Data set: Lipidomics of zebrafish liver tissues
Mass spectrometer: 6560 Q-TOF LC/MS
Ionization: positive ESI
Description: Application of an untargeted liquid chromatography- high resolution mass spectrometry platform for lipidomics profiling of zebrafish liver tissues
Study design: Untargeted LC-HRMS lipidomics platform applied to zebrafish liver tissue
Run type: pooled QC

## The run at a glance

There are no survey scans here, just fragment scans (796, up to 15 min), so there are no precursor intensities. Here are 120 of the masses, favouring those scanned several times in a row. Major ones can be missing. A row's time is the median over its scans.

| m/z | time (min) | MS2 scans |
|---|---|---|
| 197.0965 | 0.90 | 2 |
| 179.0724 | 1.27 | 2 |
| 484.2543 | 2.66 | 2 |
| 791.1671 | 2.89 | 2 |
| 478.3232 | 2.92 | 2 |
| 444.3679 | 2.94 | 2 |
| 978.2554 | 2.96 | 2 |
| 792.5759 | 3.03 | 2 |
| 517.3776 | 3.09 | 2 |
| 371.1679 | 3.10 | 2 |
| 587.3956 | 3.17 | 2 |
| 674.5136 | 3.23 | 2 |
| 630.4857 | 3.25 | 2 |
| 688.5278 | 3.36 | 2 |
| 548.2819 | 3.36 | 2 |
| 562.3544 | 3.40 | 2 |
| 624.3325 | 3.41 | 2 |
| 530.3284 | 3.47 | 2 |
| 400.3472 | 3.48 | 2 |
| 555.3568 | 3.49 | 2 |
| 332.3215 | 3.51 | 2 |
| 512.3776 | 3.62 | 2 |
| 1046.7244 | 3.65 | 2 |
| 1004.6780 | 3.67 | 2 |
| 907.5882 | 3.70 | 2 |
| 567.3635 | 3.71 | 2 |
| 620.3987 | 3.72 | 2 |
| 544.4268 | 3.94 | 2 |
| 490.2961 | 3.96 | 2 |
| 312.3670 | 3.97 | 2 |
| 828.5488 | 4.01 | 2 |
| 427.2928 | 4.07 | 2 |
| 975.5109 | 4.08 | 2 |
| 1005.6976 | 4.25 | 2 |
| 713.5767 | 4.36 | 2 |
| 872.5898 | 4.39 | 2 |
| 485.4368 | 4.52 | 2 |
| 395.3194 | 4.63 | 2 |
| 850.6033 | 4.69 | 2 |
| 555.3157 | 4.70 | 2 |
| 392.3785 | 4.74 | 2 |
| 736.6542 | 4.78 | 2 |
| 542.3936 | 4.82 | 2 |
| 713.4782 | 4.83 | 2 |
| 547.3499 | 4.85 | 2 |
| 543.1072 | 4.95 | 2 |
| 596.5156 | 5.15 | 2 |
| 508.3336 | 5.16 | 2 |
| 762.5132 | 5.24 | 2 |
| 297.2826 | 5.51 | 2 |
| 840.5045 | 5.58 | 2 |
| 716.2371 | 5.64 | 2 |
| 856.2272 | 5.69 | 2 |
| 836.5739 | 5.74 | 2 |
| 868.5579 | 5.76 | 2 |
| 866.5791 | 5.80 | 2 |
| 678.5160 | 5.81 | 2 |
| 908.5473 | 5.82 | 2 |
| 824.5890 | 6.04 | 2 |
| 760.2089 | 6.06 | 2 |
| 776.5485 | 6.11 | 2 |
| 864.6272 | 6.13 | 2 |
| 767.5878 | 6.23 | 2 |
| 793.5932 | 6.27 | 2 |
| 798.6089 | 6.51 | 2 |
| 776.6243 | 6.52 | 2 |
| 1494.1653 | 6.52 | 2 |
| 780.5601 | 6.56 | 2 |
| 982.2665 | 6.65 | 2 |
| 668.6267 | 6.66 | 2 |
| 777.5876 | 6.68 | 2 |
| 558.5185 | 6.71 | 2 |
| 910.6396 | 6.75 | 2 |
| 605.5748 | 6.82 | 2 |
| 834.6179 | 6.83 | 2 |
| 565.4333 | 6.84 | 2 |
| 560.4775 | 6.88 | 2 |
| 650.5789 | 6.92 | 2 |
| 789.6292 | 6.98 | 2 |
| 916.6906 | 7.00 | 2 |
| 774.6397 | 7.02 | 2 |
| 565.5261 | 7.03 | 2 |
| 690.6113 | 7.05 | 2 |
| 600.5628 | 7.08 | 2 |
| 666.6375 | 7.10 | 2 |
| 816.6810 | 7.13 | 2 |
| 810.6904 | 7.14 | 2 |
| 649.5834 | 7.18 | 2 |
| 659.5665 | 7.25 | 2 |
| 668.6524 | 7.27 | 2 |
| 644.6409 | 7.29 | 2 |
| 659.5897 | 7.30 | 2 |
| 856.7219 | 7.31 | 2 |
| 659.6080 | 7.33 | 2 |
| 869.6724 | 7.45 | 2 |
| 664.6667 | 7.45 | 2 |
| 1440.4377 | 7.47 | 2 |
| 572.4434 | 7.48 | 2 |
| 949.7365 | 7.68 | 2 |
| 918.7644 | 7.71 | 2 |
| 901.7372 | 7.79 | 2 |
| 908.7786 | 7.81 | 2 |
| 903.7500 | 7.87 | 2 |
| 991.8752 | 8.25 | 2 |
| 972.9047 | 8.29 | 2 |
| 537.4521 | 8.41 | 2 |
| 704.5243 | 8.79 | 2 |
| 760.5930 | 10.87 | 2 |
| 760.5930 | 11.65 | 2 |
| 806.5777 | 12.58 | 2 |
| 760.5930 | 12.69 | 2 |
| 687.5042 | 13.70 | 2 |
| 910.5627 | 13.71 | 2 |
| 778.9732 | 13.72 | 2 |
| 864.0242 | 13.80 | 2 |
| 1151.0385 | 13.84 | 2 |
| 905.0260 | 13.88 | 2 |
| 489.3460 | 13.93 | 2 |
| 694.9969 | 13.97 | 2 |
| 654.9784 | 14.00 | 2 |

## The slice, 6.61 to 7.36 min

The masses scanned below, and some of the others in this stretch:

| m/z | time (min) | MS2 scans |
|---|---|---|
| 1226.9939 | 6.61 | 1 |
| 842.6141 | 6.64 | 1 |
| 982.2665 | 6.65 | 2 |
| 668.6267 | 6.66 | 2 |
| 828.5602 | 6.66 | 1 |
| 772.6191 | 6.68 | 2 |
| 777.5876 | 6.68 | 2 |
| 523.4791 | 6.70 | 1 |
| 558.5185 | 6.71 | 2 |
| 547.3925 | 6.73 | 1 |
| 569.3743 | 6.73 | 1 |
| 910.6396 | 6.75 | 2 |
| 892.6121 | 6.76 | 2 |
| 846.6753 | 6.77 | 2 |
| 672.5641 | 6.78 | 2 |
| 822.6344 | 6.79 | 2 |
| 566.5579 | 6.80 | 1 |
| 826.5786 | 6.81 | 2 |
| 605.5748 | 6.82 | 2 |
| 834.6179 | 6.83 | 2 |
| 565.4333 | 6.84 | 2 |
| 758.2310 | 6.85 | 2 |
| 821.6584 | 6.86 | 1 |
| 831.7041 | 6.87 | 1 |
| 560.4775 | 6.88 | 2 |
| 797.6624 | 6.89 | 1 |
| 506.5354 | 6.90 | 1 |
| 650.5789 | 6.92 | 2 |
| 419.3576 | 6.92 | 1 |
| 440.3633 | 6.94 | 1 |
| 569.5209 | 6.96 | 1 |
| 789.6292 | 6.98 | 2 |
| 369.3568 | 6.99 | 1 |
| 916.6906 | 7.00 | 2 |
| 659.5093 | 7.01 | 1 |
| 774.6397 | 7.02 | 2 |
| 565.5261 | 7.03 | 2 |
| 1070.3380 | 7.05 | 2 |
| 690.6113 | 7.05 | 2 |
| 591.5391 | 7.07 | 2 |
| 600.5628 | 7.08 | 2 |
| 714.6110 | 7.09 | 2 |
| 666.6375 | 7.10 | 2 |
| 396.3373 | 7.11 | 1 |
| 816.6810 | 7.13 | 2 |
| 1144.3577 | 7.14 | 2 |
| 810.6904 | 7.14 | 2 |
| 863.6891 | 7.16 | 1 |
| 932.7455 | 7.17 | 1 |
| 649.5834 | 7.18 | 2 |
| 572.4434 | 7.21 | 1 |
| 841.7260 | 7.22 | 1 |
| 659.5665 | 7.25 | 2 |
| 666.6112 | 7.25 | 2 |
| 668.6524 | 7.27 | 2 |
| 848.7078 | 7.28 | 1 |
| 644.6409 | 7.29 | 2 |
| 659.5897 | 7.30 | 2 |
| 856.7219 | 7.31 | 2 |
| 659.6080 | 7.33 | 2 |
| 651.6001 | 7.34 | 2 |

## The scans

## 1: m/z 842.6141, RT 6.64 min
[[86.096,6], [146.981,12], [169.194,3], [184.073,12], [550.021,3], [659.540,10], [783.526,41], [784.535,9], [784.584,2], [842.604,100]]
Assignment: Ion C48H86NNaO7P+, likely [M+Na]+ of C48H86NO7P; structure open. Class: Glycerophospholipids.
Peak assignments:
86.096 C5H12N+
146.981 C2H5NaO4P+
169.194 C12H25+
783.526 C45H77NaO7P+ loss of C3H9N
784.535 C45H78NaO7P+•
842.604 C48H86NNaO7P+ (precursor)

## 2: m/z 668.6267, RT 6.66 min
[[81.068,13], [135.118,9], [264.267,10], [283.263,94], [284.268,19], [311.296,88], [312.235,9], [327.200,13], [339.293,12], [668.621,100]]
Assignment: Tentative composition C41H82NO5+.
Peak assignments:
264.267 C18H34N+
283.263 C18H35O2+
311.296 C20H39O2+
339.293 C24H37N+•
668.621 C41H82NO5+ (precursor)

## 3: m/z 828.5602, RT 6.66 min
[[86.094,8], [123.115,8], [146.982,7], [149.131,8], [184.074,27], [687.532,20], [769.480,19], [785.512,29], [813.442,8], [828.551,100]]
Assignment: A weak lead: PC 40:9, C48H78NO8P, [M+H]+.
Peak assignments:
149.131 C11H17+
184.074 C5H15NO4P+
769.480 C45H70O8P+ loss of C3H9N
785.512 C46H74O8P+ loss of C2H5N
828.551 C48H79NO8P+ (precursor)

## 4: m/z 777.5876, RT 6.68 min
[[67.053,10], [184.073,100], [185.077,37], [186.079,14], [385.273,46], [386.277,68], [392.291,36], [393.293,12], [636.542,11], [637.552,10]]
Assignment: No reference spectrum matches. Formula: undetermined.

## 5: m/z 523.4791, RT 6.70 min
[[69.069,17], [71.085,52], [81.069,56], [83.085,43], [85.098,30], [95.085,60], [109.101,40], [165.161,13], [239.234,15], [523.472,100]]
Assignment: Tentative composition C33H63O4+.
Peak assignments:
69.069 C5H9+
71.085 C5H11+
81.069 C6H9+
83.085 C6H11+
95.085 C7H11+
109.101 C8H13+
523.472 C33H63O4+ (precursor)

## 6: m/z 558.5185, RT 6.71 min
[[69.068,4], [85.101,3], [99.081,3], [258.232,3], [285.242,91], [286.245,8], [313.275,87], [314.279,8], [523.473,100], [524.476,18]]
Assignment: Tentative composition C33H68NO5+.
Peak assignments:
285.242 C17H33O3+
313.275 C19H37O3+
523.473 C33H63O4+ loss of H2O + NH3

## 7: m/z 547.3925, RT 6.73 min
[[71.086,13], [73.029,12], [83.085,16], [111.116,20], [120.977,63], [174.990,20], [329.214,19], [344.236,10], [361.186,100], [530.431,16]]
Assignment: Tentative composition C30H59O4S2+. A better scan would help confirm this.
Structure candidates for C30H58O4S2 [M+H]+, most likely first:
CCCCCCCCCCCCOC(=O)CCSSCCC(=O)OCCCCCCCCCCCC, p=0.25
CCCCCCCCCCCCC(CCCCCCCCCCCC)(CSSCCC(=O)O)C(=O)O, p=0.03
none of these, p=0.72
Peak assignments:
71.086 C5H11+
73.029 C3H5O2+
83.085 C6H11+
111.116 C8H15+
120.977 C3H5OS2+
329.214 C18H33O3S+
361.186 C18H33O3S2+

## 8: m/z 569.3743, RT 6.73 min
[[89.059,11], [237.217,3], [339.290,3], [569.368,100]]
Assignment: Tentative composition C30H58NaO4S2+. This ion alone may not settle the call.
Peak assignments:
237.217 C14H30NaO+
339.290 C21H39O3+
569.368 C30H58NaO4S2+ (precursor)

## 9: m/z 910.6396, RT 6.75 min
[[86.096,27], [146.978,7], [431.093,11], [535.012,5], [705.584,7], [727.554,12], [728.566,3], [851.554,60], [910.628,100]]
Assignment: A weak lead: PC 44:7, C52H90NO8P, [M+Na]+. A better scan would help confirm this.
Peak assignments:
86.096 C5H12N+
851.554 C49H81NaO8P+ loss of C3H9N
910.628 C52H90NNaO8P+ (precursor)

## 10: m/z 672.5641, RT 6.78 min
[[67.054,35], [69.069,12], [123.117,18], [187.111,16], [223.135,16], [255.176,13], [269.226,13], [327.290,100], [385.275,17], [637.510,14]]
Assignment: Tentative composition C42H74NO5+.
Peak assignments:
67.054 C5H7+
69.069 C5H9+
123.117 C9H15+
187.111 C13H15O+
223.135 C16H17N+•
255.176 C18H23O+
269.226 C20H29+
327.290 C20H39O3+
385.275 C25H37O3+

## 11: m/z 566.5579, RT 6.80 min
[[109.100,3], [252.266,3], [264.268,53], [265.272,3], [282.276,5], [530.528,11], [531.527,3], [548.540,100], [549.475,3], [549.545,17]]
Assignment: [M+H]+ of Cer 18:1;O2/18:0, C36H71NO3 (rule-based lipid annotation). Double-bond positions are not determined.
Peak assignments:
264.268 C18H34N+
530.528 C36H68NO+ loss of 2 H2O
548.540 C36H70NO2+ loss of H2O

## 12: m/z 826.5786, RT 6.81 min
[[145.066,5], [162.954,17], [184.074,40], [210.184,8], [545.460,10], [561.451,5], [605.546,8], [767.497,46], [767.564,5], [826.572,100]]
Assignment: Tentative composition C44H86KNO8P+. This ion alone may not settle the call.
Peak assignments:
210.184 C13H24NO+
561.451 C35H61O5+
605.546 C39H73O4+
767.497 C41H77KO8P+ loss of C3H9N
826.572 C44H86KNO8P+ (precursor)

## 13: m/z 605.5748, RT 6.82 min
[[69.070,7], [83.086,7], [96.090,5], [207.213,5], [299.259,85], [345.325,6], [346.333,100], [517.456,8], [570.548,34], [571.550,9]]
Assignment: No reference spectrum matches. Formula: undetermined. By mass alone: 83.086 C6H11+, 69.070 C5H9+.

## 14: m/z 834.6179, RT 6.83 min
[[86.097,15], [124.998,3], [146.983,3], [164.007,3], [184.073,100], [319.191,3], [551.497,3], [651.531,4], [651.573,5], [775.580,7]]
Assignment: Tentative composition C47H90KNO6P+. This ion alone may not settle the call.
Peak assignments:
86.097 C5H12N+
775.580 C45H85KO5P+ loss of C2H5NO

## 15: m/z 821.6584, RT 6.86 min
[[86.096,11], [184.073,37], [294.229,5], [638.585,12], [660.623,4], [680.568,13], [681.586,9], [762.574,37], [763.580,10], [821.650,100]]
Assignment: The ion is C46H91N2NaO6P+.
Peak assignments:
86.096 C5H12N+
680.568 C39H80NNaO4P+
762.574 C43H82NNaO6P+ loss of C3H9N
821.650 C46H91N2NaO6P+ (precursor)

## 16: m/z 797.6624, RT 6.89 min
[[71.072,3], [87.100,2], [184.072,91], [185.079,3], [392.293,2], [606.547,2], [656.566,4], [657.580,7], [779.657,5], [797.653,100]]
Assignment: The ion is C46H90N2O6P+. Class: Sphingolipids.
Peak assignments:
184.072 C5H15NO4P+
797.653 C46H90N2O6P+ (precursor)

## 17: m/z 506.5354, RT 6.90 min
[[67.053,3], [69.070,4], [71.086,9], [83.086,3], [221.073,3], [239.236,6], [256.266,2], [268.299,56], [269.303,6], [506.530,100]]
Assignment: The ion is C34H68NO+. Class: Fatty Acyls.
Peak assignments:
67.053 C5H7+
69.070 C5H9+
71.086 C5H11+
83.086 C6H11+
239.236 C16H31O+
268.299 C18H38N+
506.530 C34H68NO+ (precursor)

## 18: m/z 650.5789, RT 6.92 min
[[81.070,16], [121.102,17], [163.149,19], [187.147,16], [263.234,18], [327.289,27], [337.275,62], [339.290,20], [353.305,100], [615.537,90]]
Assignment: [M+NH4]+ of DG 18:2_19:1, C40H72O5 (rule-based lipid annotation).
Peak assignments:
81.070 C6H9+
121.102 C9H13+
163.149 C12H19+
187.147 C14H19+
327.289 C20H39O3+
337.275 C21H37O3+
339.290 C21H39O3+
353.305 C22H41O3+
615.537 C40H71O4+ loss of H2O + NH3

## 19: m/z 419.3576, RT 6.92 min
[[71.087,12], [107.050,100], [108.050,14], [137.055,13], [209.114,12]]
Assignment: Tentatively octadecyl 3-(4-hydroxyphenyl)propanoate, CCCCCCCCCCCCCCCCCCOC(=O)CCc1ccc(O)cc1 or a related isomer (C27H46O3, [M+H]+). A better scan would help confirm this.
Peak assignments:
71.087 C5H11+
107.050 C7H7O+

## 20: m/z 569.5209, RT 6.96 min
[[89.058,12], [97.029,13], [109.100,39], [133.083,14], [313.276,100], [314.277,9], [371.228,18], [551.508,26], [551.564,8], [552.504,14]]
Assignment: The ion is C35H69O5+.

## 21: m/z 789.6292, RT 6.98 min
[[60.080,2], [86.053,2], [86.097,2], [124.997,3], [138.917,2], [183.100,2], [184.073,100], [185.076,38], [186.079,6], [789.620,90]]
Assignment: Probably PC 36:1, C44H86NO8P, as [M+H]+. The selected precursor is its M+1 isotope peak.

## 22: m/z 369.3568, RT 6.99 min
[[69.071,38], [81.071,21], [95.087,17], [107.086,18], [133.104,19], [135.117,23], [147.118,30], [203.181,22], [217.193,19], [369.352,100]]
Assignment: Tentative composition C27H45+. Possibly formed in the source.

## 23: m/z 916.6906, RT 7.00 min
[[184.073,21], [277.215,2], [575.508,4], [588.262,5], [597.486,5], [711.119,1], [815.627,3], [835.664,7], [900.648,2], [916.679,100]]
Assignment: phosphatidylcholine; PC 46:7; C54H94NO8P; [M+H]+. Sum composition; the individual chains are not resolved.
Peak assignments:
184.073 C5H15NO4P+
277.215 C18H29O2+
815.627 C50H88O6P+
900.648 C53H91NO8P+ loss of CH4
916.679 C54H95NO8P+ (precursor)

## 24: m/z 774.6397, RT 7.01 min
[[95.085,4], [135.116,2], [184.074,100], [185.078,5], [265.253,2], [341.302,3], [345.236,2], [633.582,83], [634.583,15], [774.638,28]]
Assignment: Lipid: PC O-36:1 (C44H88NO7P, [M+H]+). Sum composition; the individual chains are not resolved.
Peak assignments:
95.085 C7H11+
184.074 C5H15NO4P+
633.582 C41H77O4+
774.638 C44H89NO7P+ (precursor)

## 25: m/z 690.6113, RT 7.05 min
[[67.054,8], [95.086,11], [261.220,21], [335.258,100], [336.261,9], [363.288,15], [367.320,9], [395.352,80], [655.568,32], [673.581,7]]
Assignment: Level 3: DG 18:3_22:1 | C43H76O5 | [M+NH4]+.
Peak assignments:
67.054 C5H7+
95.086 C7H11+
261.220 C18H29O+
335.258 C21H35O3+
363.288 C23H39O3+
367.320 C23H43O3+
395.352 C25H47O3+
655.568 C43H75O4+ loss of H2O + NH3

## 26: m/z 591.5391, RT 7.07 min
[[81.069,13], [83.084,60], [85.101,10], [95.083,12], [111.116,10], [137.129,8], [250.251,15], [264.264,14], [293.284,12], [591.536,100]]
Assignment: Tentative composition C38H71O4+.

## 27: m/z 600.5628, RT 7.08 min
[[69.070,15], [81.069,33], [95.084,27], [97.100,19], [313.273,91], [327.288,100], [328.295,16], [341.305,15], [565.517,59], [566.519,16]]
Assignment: Lipid: DG 16:0_17:0 (C36H70O5, [M+NH4]+). Branching and the place of the chain on the backbone are not determined.
Peak assignments:
69.070 C5H9+
81.069 C6H9+
313.273 C19H37O3+
327.288 C20H39O3+
341.305 C21H41O3+
565.517 C36H69O4+ loss of H2O + NH3

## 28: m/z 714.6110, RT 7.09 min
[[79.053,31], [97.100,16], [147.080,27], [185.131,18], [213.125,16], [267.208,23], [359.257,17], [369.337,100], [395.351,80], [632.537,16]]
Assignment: diacylglycerol; DG 42:6; C45H76O5; [M+NH4]+. Only the total of carbons and double bonds is known.
Peak assignments:
79.053 C6H7+
97.100 C7H13+
147.080 C10H11O+
359.257 C23H35O3+
369.337 C23H45O3+
395.351 C25H47O3+
632.537 C43H70NO2+

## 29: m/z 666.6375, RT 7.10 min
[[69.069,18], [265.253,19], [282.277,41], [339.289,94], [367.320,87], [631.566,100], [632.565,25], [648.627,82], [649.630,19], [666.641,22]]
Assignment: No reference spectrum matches. Formula: undetermined.

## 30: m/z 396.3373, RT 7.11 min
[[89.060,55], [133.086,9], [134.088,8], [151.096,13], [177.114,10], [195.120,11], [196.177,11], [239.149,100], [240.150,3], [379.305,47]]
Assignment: Ion C20H46NO6+, likely [M+NH4]+ of C20H42O6; structure open.
Structure candidates for C20H42O6 [M+NH4]+, most likely first:
2-[2-[2-[2-(2-decoxyethoxy)ethoxy]ethoxy]ethoxy]ethanol, CCCCCCCCCCOCCOCCOCCOCCOCCO, p=0.55
CCCCC(C)CCCCOCCOCCOCCOCCOCCO, p=0.06
CCCCCC(CCC)COCCOCCOCCOCCOCCO, p=0.04
none of these, p=0.35
Peak assignments:
89.060 C4H9O2+
133.086 C6H13O3+
151.096 C6H15O4+
239.149 C10H23O6+
379.305 C20H43O6+ loss of NH3

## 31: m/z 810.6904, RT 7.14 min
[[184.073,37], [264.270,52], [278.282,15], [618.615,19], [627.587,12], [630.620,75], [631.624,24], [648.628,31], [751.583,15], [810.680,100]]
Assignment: hexosylceramide; HexCer 18:1;O2/24:1; C48H91NO8; [M+H]+. Double-bond positions are not determined.
Peak assignments:
264.270 C18H34N+
278.282 C19H36N+
618.615 C41H80NO2+
630.620 C42H80NO2+
648.628 C42H82NO3+
810.680 C48H92NO8+ (precursor)

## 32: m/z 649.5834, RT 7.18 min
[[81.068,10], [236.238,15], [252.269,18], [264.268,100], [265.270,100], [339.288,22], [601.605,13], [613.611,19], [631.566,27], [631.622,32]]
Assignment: Tentative composition C41H77O5+. This ion alone may not settle the call. Much of the strong signal is not assigned to this ion.

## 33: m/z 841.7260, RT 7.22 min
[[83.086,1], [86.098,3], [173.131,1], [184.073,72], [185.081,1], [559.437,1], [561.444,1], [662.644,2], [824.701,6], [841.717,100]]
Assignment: Level 3: SM 44:2;O2 | C49H97N2O6P | [M+H]+.
Peak assignments:
184.073 C5H15NO4P+
841.717 C49H98N2O6P+ (precursor)

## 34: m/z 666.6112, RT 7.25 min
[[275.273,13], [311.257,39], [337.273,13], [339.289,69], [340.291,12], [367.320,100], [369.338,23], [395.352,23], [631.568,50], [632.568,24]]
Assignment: Level 3: DG 38:2 | C41H76O5 | [M+NH4]+. Only the total of carbons and double bonds is known.
Peak assignments:
275.273 C20H35+
311.257 C19H35O3+
337.273 C21H37O3+
339.289 C21H39O3+
367.320 C23H43O3+
369.338 C23H45O3+
395.352 C25H47O3+
631.568 C41H75O4+ loss of H2O + NH3

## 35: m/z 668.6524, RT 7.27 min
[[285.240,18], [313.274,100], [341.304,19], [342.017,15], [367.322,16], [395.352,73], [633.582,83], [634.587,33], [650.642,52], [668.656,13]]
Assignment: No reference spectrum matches. Formula: undetermined.

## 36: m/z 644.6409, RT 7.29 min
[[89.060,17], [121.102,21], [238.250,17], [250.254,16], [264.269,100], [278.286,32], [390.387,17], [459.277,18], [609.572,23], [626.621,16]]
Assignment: Cer 43:2;O2, C43H83NO3, [M+H-H2O]+; ceramide by its class-specific fragments. Only the total of carbons and double bonds is known.
Peak assignments:
250.254 C17H32N+
264.269 C18H34N+
626.621 C43H80NO+ loss of H2O

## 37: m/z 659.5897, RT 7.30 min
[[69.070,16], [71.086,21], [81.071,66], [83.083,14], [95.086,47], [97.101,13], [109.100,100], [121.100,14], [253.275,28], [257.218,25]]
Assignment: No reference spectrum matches. Formula: undetermined. By mass alone: 109.100 C8H13+, 97.101 C7H13+, 95.086 C7H11+, 81.071 C6H9+, 71.086 C5H11+, 69.070 C5H9+.

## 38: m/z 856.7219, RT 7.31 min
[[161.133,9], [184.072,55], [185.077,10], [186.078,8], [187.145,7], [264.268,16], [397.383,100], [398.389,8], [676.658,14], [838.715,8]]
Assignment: Level 3: PC O-42:2 | C50H98NO7P | [M+H]+.
Peak assignments:
161.133 C12H17+
184.072 C5H15NO4P+
264.268 C18H34N+
397.383 C29H49+
676.658 C44H86NO3+

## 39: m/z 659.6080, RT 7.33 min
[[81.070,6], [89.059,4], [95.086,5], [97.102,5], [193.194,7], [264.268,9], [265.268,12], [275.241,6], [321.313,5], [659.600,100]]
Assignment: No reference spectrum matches. Formula: undetermined. By mass alone: 95.086 C7H11+, 89.059 C4H9O2+, 81.070 C6H9+.

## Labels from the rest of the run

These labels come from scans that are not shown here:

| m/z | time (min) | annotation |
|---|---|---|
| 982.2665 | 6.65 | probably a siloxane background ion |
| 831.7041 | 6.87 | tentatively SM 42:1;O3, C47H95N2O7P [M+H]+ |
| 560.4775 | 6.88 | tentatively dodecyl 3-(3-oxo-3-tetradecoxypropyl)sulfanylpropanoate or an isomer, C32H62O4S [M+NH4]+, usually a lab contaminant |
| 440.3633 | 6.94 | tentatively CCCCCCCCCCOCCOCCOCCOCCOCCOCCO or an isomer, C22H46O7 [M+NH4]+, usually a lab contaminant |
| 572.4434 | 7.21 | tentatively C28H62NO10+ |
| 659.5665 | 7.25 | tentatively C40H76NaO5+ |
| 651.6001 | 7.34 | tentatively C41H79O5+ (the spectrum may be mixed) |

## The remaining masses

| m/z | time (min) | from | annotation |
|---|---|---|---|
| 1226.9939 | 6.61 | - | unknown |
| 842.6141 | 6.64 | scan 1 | probably C48H86NO7P [M+Na]+ |
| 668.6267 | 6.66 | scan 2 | tentatively C41H82NO5+ |
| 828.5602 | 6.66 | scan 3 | tentatively PC 40:9, C48H78NO8P [M+H]+ |
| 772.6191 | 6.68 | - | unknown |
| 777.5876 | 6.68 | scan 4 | unknown |
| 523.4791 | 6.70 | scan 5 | tentatively C33H63O4+ |
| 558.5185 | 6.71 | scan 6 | tentatively C33H68NO5+ |
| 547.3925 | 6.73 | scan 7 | tentatively C30H59O4S2+ |
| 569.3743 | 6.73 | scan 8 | tentatively C30H58NaO4S2+ |
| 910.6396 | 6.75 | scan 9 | tentatively PC 44:7, C52H90NO8P [M+Na]+ |
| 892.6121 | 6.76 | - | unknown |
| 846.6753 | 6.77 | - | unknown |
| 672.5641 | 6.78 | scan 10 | tentatively C42H74NO5+ |
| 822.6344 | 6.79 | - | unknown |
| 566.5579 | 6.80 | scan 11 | Cer 18:1;O2/18:0, C36H71NO3 [M+H]+ |
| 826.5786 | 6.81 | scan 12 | tentatively C44H86KNO8P+ |
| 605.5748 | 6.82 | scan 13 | unknown |
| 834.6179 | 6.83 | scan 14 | tentatively C47H90KNO6P+ |
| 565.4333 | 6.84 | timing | probably [M+Na]+ of the molecule that gives 560.4775 (C32H62O4S), usually a lab contaminant |
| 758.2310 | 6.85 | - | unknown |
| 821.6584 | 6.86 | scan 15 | C46H91N2NaO6P+ |
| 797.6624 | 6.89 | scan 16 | C46H90N2O6P+ |
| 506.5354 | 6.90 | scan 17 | C34H68NO+ |
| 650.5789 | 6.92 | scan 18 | DG 18:2_19:1, C40H72O5 [M+NH4]+ |
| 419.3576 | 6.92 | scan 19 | tentatively octadecyl 3-(4-hydroxyphenyl)propanoate or an isomer, C27H46O3 [M+H]+, usually a lab contaminant |
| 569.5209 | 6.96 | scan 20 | probably C35H69O5+ |
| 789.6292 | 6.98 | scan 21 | perhaps an isotope peak of C44H87NO8P+ |
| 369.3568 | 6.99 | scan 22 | tentatively C27H45+ |
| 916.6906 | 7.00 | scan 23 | PC 46:7, C54H94NO8P [M+H]+ |
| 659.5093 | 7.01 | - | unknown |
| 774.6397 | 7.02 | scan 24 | PC O-36:1, C44H88NO7P [M+H]+ |
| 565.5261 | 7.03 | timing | probably [M+H-H2O]+ of the molecule that gives 600.5628 (DG 16:0_17:0) |
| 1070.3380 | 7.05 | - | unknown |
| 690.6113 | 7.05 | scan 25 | DG 18:3_22:1, C43H76O5 [M+NH4]+ |
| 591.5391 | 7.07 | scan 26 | tentatively C38H71O4+ |
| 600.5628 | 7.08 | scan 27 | DG 16:0_17:0, C36H70O5 [M+NH4]+ |
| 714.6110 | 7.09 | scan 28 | DG 42:6, C45H76O5 [M+NH4]+ |
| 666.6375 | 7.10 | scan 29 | unknown |
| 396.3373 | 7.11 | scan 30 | probably C20H42O6 [M+NH4]+ |
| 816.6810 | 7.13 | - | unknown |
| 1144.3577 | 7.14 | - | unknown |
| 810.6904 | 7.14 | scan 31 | HexCer 18:1;O2/24:1, C48H91NO8 [M+H]+ |
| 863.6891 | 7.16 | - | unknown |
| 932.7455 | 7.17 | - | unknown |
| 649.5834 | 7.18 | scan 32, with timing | probably [M+H]+ of the molecule that gives 666.6112 (DG 38:2) |
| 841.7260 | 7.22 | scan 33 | SM 44:2;O2, C49H97N2O6P [M+H]+ |
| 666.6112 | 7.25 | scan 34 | DG 38:2, C41H76O5 [M+NH4]+ |
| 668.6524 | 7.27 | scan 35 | unknown |
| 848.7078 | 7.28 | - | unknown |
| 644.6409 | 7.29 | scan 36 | Cer 43:2;O2, C43H83NO3 [M+H-H2O]+ |
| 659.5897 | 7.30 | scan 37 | unknown |
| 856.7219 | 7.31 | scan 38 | PC O-42:2, C50H98NO7P [M+H]+ |
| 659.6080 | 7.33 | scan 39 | unknown |

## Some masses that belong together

- At 6.88 min, 2 masses probably come from one molecule, tentatively dodecyl 3-(3-oxo-3-tetradecoxypropyl)sulfanylpropanoate or an isomer (C32H62O4S), usually a lab contaminant: 560.4775 [M+NH4]+ and 565.4333 [M+Na]+.
- At 7.08 min, 2 masses probably come from one molecule, DG 16:0_17:0 (C36H70O5): 600.5628 [M+NH4]+ and 565.5261 [M+H-H2O]+.
- At 7.25 min, 2 masses probably come from one molecule, DG 38:2 (C41H76O5): 666.6112 [M+NH4]+ and 649.5834 [M+H]+.